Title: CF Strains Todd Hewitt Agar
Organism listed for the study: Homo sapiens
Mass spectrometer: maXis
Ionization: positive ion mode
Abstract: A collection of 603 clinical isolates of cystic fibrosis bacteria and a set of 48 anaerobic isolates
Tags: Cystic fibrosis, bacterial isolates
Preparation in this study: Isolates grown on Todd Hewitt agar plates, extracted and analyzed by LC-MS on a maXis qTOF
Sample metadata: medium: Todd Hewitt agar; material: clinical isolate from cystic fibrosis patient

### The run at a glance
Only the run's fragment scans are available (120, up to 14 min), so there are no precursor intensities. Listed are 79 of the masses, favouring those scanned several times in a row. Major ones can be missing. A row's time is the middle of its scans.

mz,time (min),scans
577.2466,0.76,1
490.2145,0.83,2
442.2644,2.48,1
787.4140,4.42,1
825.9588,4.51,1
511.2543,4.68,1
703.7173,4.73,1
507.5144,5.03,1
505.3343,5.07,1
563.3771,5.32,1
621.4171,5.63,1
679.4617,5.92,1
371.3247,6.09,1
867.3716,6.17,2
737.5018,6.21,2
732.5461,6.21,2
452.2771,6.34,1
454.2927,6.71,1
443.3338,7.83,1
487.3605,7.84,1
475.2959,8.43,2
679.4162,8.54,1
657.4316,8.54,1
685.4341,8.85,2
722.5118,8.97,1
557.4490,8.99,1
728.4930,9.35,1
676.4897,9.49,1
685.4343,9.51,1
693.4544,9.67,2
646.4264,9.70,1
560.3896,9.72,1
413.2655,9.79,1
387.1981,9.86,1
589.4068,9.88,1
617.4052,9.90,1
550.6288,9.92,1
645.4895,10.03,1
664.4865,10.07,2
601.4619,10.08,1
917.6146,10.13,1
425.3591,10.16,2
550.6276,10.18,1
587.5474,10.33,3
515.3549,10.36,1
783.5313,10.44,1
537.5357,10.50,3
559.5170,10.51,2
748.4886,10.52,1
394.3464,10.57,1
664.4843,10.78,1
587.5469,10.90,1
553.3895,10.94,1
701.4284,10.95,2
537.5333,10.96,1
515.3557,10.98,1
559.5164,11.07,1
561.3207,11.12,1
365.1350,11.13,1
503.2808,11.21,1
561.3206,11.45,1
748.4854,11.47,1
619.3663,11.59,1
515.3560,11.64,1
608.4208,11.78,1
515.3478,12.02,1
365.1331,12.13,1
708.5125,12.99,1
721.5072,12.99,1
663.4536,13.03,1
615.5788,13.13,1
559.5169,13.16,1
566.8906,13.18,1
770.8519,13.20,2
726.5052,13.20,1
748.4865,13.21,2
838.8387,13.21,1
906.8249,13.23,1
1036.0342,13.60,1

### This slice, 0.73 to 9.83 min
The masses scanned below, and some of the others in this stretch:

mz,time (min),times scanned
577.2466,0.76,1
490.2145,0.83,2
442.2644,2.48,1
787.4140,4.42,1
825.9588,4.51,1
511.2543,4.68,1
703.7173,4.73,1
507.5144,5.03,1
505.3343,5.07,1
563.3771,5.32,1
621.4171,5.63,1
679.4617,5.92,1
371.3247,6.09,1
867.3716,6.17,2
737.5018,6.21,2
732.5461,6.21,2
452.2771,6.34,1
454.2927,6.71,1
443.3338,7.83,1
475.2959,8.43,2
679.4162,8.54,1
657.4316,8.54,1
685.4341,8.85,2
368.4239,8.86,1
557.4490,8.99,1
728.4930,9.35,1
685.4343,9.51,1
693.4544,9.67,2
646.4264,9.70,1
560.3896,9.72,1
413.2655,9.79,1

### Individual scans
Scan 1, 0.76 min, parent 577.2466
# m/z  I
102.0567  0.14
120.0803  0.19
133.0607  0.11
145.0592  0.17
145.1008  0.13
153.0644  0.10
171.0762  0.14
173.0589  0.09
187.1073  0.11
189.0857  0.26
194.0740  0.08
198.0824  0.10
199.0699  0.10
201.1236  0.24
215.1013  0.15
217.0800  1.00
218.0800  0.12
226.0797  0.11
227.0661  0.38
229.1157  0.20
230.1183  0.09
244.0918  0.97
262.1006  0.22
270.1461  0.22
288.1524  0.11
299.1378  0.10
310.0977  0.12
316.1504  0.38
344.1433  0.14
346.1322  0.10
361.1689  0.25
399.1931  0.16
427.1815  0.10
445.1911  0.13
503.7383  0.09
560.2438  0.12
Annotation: Likely formula C22H36N6O12 ([M+H]+, ion C22H37N6O12+). Confidence 0.89. Likely class: Carboxylic acids and derivatives.
Peak formulas, by exact mass: m/z 120.0803 C8H10N+; m/z 133.0607 C4H9N2O3+; m/z 145.1008 C11H13+; m/z 153.0644 C7H9N2O2+; m/z 171.0762 C7H11N2O3+; m/z 173.0589 C11H9O2+; m/z 187.1073 C8H15N2O3+; m/z 189.0857 C7H13N2O4+; m/z 199.0699 C8H11N2O4+; m/z 201.1236 C9H17N2O3+; m/z 215.1013 C9H15N2O4+; m/z 218.0800 C12H12NO3+; m/z 244.0918 C9H14N3O5+; m/z 299.1378 C17H19N2O3+; m/z 316.1504 C13H22N3O6+; m/z 344.1433 C14H22N3O7+; m/z 399.1931 C15H31N2O10+

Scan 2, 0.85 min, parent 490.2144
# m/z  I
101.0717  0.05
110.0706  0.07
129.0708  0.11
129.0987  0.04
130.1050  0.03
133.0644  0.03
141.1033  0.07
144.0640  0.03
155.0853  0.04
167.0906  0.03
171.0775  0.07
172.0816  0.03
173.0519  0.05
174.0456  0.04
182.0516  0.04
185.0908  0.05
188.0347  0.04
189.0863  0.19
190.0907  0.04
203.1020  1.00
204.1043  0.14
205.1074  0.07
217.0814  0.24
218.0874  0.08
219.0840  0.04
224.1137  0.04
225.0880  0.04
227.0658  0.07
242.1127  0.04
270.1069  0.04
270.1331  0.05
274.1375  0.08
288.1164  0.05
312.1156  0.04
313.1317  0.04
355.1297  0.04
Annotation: Ion formula probably C19H32N5O10+. Confidence 0.69.
Peak formulas, by exact mass: m/z 101.0717 C4H9N2O+; m/z 110.0706 C5H8N3+; m/z 185.0908 C8H13N2O3+; m/z 189.0863 C7H13N2O4+; m/z 203.1020 C8H15N2O4+; m/z 217.0814 C8H13N2O5+; m/z 225.0880 C10H13N2O4+; m/z 227.0658 C9H11N2O5+; m/z 242.1127 C10H16N3O4+; m/z 270.1069 C11H16N3O5+; m/z 270.1331 C13H20NO5+; m/z 274.1375 C11H20N3O5+

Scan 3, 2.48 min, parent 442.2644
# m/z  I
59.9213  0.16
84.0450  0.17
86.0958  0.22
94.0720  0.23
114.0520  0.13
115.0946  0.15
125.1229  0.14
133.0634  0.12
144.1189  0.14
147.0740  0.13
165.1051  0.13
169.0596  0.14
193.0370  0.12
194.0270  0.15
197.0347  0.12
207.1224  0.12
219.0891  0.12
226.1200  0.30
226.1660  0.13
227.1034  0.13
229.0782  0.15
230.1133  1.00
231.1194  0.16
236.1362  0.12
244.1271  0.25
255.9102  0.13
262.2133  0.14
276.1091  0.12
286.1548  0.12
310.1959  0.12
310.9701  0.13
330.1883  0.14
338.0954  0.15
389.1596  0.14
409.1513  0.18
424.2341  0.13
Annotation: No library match. Formula: undetermined. Small ions: 86.0958 C5H12N+, 84.0450 C4H6NO+. Commonly read as 86.0958 (leucine or isoleucine immonium), 84.0450 (glutamate or glutamine fragment), though other structures fit.

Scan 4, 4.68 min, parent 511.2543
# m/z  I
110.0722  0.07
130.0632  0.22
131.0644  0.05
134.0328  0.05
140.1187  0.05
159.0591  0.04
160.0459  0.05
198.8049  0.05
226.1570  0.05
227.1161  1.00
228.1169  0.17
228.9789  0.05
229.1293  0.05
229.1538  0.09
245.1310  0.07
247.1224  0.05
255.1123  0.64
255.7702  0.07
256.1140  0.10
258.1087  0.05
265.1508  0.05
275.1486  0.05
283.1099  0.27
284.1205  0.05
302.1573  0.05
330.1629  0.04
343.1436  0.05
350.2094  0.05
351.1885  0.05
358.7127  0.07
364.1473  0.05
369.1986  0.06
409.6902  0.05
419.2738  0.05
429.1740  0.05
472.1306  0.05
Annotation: Likely formula C27H34N4O6 ([M+H]+, ion C27H35N4O6+). A better scan would help confirm this. Confidence 0.89.
Peak formulas, by exact mass: m/z 140.1187 C7H14N3+; m/z 226.1570 C16H20N+; m/z 227.1161 C14H15N2O+; m/z 229.1293 C9H17N4O3+; m/z 229.1538 C11H21N2O3+; m/z 245.1310 C19H17+; m/z 247.1224 C17H15N2+; m/z 255.1123 C15H15N2O2+; m/z 258.1087 C10H16N3O5+; m/z 265.1508 C9H21N4O5+; m/z 330.1629 C14H24N3O6+; m/z 350.2094 C23H28NO2+; m/z 351.1885 C18H27N2O5+; m/z 364.1473 C17H22N3O6+; m/z 369.1986 C18H29N2O6+; m/z 429.1740 C21H25N4O6+ loss of C6H10

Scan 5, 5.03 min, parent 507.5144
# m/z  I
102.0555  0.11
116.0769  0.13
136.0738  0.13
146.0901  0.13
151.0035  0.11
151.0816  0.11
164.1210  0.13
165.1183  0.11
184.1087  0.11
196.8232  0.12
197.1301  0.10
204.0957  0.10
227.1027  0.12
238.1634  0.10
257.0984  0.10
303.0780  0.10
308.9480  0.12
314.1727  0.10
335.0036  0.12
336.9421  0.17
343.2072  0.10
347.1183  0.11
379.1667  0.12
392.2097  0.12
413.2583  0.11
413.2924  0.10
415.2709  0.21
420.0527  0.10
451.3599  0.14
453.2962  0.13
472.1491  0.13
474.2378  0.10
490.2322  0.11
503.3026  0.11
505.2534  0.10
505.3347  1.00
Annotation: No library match. Formula: undetermined. Small ions: 102.0555 C4H8NO2+.

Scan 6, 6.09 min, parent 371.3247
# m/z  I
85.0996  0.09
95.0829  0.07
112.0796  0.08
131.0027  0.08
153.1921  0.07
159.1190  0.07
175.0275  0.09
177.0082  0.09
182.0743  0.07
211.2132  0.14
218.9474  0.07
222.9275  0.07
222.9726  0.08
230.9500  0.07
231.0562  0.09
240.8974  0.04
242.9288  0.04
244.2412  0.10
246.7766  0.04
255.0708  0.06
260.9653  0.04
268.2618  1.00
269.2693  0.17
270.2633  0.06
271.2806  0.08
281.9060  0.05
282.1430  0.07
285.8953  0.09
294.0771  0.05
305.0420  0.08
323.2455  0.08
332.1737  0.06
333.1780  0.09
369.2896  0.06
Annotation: Ion formula probably C21H43N2O3+. A better scan would help confirm this. Confidence 0.89.
Peak formulas, by exact mass: m/z 85.0996 C6H13+; m/z 268.2618 C17H34NO+

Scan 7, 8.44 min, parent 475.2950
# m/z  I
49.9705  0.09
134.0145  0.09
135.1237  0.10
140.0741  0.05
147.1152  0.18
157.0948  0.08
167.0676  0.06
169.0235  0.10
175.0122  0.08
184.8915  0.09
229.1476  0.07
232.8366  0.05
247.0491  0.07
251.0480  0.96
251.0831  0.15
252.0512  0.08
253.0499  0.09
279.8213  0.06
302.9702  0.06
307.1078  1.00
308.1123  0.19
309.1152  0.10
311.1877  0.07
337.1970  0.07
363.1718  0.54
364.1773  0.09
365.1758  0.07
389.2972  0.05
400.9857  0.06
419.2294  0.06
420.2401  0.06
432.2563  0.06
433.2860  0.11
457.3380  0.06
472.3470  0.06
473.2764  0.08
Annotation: [M+H]+ of C28H43O4P; best candidate, uncertain: bis(2,4-ditert-butylphenyl) hydrogen phosphate, CC(C)(C)c1ccc(OP(=O)(O)Oc2ccc(C(C)(C)C)cc2C(C)(C)C)c(C(C)(C)C)c1. Confidence 0.64. Likely class: Organic phosphoric acids and derivatives.
Possible structures for C28H43O4P [M+H]+ (probability): bis(2,4-ditert-butylphenyl) hydrogen phosphate, CC(C)(C)c1ccc(OP(=O)(O)Oc2ccc(C(C)(C)C)cc2C(C)(C)C)c(C(C)(C)C)c1: 64%; none of these: 36%
Peak formulas, by exact mass: m/z 147.1152 C11H15+; m/z 247.0491 C13H12O3P+; m/z 307.1078 C16H20O4P+; m/z 363.1718 C20H28O4P+; m/z 433.2860 C26H42O3P+ loss of C2H2O

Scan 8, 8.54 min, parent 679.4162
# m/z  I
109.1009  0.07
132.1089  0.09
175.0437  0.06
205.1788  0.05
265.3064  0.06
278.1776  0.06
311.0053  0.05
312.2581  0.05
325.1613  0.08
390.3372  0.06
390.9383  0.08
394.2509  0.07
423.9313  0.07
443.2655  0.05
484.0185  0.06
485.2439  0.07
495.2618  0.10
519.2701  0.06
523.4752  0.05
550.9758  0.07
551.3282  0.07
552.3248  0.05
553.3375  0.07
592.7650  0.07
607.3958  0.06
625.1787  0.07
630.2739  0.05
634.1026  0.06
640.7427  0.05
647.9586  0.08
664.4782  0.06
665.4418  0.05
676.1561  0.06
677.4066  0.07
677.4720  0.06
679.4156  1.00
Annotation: Ion formula probably C39H60NaO8+. This ion alone may not settle the call.

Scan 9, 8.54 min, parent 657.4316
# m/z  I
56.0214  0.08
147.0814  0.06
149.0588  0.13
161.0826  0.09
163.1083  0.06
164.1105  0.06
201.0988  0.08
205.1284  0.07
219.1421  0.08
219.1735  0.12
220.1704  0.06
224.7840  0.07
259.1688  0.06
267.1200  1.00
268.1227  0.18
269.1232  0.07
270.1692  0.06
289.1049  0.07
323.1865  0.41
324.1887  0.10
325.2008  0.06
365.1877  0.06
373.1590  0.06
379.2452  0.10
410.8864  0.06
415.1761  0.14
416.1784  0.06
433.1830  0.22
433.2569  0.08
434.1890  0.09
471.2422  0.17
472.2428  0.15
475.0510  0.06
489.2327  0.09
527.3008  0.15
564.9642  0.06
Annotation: Ion formula probably C39H61O8+. A better scan would help confirm this. Confidence 0.72.
Possible structures for C39H60O8 [M+H]+ (probability): CC(C)(C)c1cc(CCC(=O)OCC(CO)(CO)COC(=O)CCc2cc(C(C)(C)C)c(O)c(C(C)(C)C)c2)cc(C(C)(C)C)c1O: 24%; CC(C)(C)c1cc(CCC(=O)OCC(C)(COC(=O)CCc2cc(C(C)(C)C)c(O)c(C(C)(C)C)c2)C(O)O)cc(C(C)(C)C)c1O: 7%; CC(C)(C)c1cc(CCC(=O)OCOCCCOCOC(=O)CCc2cc(C(C)(C)C)c(O)c(C(C)(C)C)c2)cc(C(C)(C)C)c1O: 3%; none of these: 66%
Peak formulas, by exact mass: m/z 149.0588 C9H9O2+; m/z 219.1735 C15H23O+; m/z 259.1688 C17H23O2+; m/z 267.1200 C14H19O5+; m/z 289.1049 C16H17O5+; m/z 323.1865 C18H27O5+; m/z 325.2008 C18H29O5+; m/z 379.2452 C22H35O5+; m/z 415.1761 C23H27O7+; m/z 433.1830 C23H29O8+; m/z 433.2569 C25H37O6+; m/z 527.3008 C31H43O7+

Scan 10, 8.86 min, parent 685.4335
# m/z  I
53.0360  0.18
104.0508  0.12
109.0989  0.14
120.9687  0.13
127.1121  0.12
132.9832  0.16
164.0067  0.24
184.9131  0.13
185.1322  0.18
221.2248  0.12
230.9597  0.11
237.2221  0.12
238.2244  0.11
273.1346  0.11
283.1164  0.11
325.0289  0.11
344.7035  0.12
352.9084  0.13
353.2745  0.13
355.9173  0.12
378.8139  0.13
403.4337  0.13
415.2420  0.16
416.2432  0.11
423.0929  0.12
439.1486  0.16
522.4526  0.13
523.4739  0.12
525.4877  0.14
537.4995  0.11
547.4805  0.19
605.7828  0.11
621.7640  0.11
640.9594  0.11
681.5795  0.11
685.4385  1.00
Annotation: Ion formula probably C42H63NaO4P+. This ion alone may not settle the call.

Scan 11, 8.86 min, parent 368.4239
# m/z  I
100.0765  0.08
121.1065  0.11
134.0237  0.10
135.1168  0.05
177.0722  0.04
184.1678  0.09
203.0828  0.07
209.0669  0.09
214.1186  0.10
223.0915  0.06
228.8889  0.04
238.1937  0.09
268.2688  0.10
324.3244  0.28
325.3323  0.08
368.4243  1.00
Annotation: Ion formula probably C25H54N+. A better scan would help confirm this.

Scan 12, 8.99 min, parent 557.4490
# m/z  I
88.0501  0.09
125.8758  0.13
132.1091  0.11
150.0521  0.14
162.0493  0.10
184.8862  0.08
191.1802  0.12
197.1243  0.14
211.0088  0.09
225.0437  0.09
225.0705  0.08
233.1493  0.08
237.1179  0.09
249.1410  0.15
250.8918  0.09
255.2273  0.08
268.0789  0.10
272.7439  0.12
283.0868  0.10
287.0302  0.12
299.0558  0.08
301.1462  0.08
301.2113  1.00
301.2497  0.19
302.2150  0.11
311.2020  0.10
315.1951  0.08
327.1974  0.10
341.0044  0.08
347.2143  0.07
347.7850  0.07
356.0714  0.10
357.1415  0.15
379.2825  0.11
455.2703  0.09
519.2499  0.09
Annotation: Ion formula probably C31H61N2O6+. A better scan would help confirm this.

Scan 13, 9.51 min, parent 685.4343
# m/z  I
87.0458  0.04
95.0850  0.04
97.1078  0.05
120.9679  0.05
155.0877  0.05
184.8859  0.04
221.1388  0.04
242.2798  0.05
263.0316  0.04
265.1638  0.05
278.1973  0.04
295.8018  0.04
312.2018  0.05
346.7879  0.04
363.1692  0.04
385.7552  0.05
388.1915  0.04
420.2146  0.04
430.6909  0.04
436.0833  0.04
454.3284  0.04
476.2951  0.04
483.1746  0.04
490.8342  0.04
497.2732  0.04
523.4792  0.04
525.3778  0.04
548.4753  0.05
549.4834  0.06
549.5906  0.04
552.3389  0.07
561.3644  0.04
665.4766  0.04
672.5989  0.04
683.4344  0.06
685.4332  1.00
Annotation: Composition C42H63NaO4P+; not identified further. This ion alone may not settle the call.

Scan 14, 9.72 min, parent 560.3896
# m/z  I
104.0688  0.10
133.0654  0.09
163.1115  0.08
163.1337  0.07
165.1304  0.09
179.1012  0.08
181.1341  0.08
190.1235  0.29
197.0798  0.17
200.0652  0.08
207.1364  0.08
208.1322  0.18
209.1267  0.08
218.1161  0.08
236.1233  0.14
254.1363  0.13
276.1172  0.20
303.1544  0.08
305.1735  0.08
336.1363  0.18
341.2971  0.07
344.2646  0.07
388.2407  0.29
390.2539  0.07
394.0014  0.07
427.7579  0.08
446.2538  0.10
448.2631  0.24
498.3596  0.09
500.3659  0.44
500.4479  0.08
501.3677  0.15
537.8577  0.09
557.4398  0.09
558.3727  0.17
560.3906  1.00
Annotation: Likely formula C31H55NO6 ([M+Na]+, ion C31H55NNaO6+). A better scan would help confirm this. Confidence 0.76.
Peak formulas, by exact mass: m/z 133.0654 C9H9O+; m/z 163.1115 C11H15O+; m/z 163.1337 C8H19O3+; m/z 190.1235 C12H16NO+; m/z 197.0798 C10H13O4+; m/z 208.1322 C12H18NO2+; m/z 236.1233 C11H19NNaO3+; m/z 303.1544 C16H24NaO4+; m/z 448.2631 C23H39NNaO6+; m/z 500.3659 C29H51NNaO4+ loss of C2H4O2; m/z 560.3906 C31H55NNaO6+ (precursor)

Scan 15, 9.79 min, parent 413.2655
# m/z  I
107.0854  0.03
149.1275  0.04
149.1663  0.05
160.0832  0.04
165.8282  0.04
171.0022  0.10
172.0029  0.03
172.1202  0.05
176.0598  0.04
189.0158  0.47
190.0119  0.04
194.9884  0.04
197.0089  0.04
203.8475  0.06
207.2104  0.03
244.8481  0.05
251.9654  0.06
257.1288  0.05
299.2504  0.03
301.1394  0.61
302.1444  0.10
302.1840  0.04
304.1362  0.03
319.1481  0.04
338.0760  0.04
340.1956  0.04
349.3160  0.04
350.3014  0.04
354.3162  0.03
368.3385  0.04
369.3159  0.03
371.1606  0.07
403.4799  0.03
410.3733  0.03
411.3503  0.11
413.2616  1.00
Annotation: Tentatively Diisooctyl phthalate, CC(C)CCCCCOC(=O)c1ccccc1C(=O)OCCCCCC(C)C or a related isomer (C24H38O4, [M+Na]+). Confidence 0.56. Likely class: Benzene and substituted derivatives.
Peak formulas, by exact mass: m/z 107.0854 C8H11+; m/z 189.0158 C8H6NaO4+; m/z 207.2104 C15H27+; m/z 301.1394 C16H22NaO4+; m/z 413.2616 C24H38NaO4+ (precursor)

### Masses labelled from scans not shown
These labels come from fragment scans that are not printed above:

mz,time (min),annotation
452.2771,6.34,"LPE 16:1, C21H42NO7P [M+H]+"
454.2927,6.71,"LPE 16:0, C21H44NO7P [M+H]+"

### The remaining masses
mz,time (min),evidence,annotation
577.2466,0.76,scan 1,probably C22H36N6O12 [M+H]+
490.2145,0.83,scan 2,tentatively C19H32N5O10+
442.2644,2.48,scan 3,unknown
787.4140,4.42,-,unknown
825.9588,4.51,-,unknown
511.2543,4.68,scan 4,probably C27H34N4O6 [M+H]+
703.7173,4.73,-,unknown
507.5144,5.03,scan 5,unknown
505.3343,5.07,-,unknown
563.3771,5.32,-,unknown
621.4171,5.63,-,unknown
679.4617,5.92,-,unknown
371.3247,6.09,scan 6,tentatively C21H43N2O3+
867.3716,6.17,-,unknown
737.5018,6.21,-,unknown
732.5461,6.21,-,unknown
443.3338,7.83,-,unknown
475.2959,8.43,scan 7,"tentatively bis(2,4-ditert-butylphenyl) hydrogen phosphate, C28H43O4P [M+H]+, usually a lab contaminant"
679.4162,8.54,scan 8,tentatively C39H60NaO8+
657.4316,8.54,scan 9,tentatively C39H61O8+
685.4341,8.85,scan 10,tentatively C42H63NaO4P+
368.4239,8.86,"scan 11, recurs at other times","tentatively C25H54N+ (perhaps background, or a peak's tail)"
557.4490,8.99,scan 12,tentatively C31H61N2O6+
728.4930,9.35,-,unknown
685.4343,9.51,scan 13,probably C42H63NaO4P+
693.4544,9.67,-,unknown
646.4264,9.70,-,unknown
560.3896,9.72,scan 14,probably C31H55NO6 [M+Na]+
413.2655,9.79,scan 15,"tentatively Diisooctyl phthalate or an isomer, C24H38O4 [M+Na]+, usually a lab contaminant"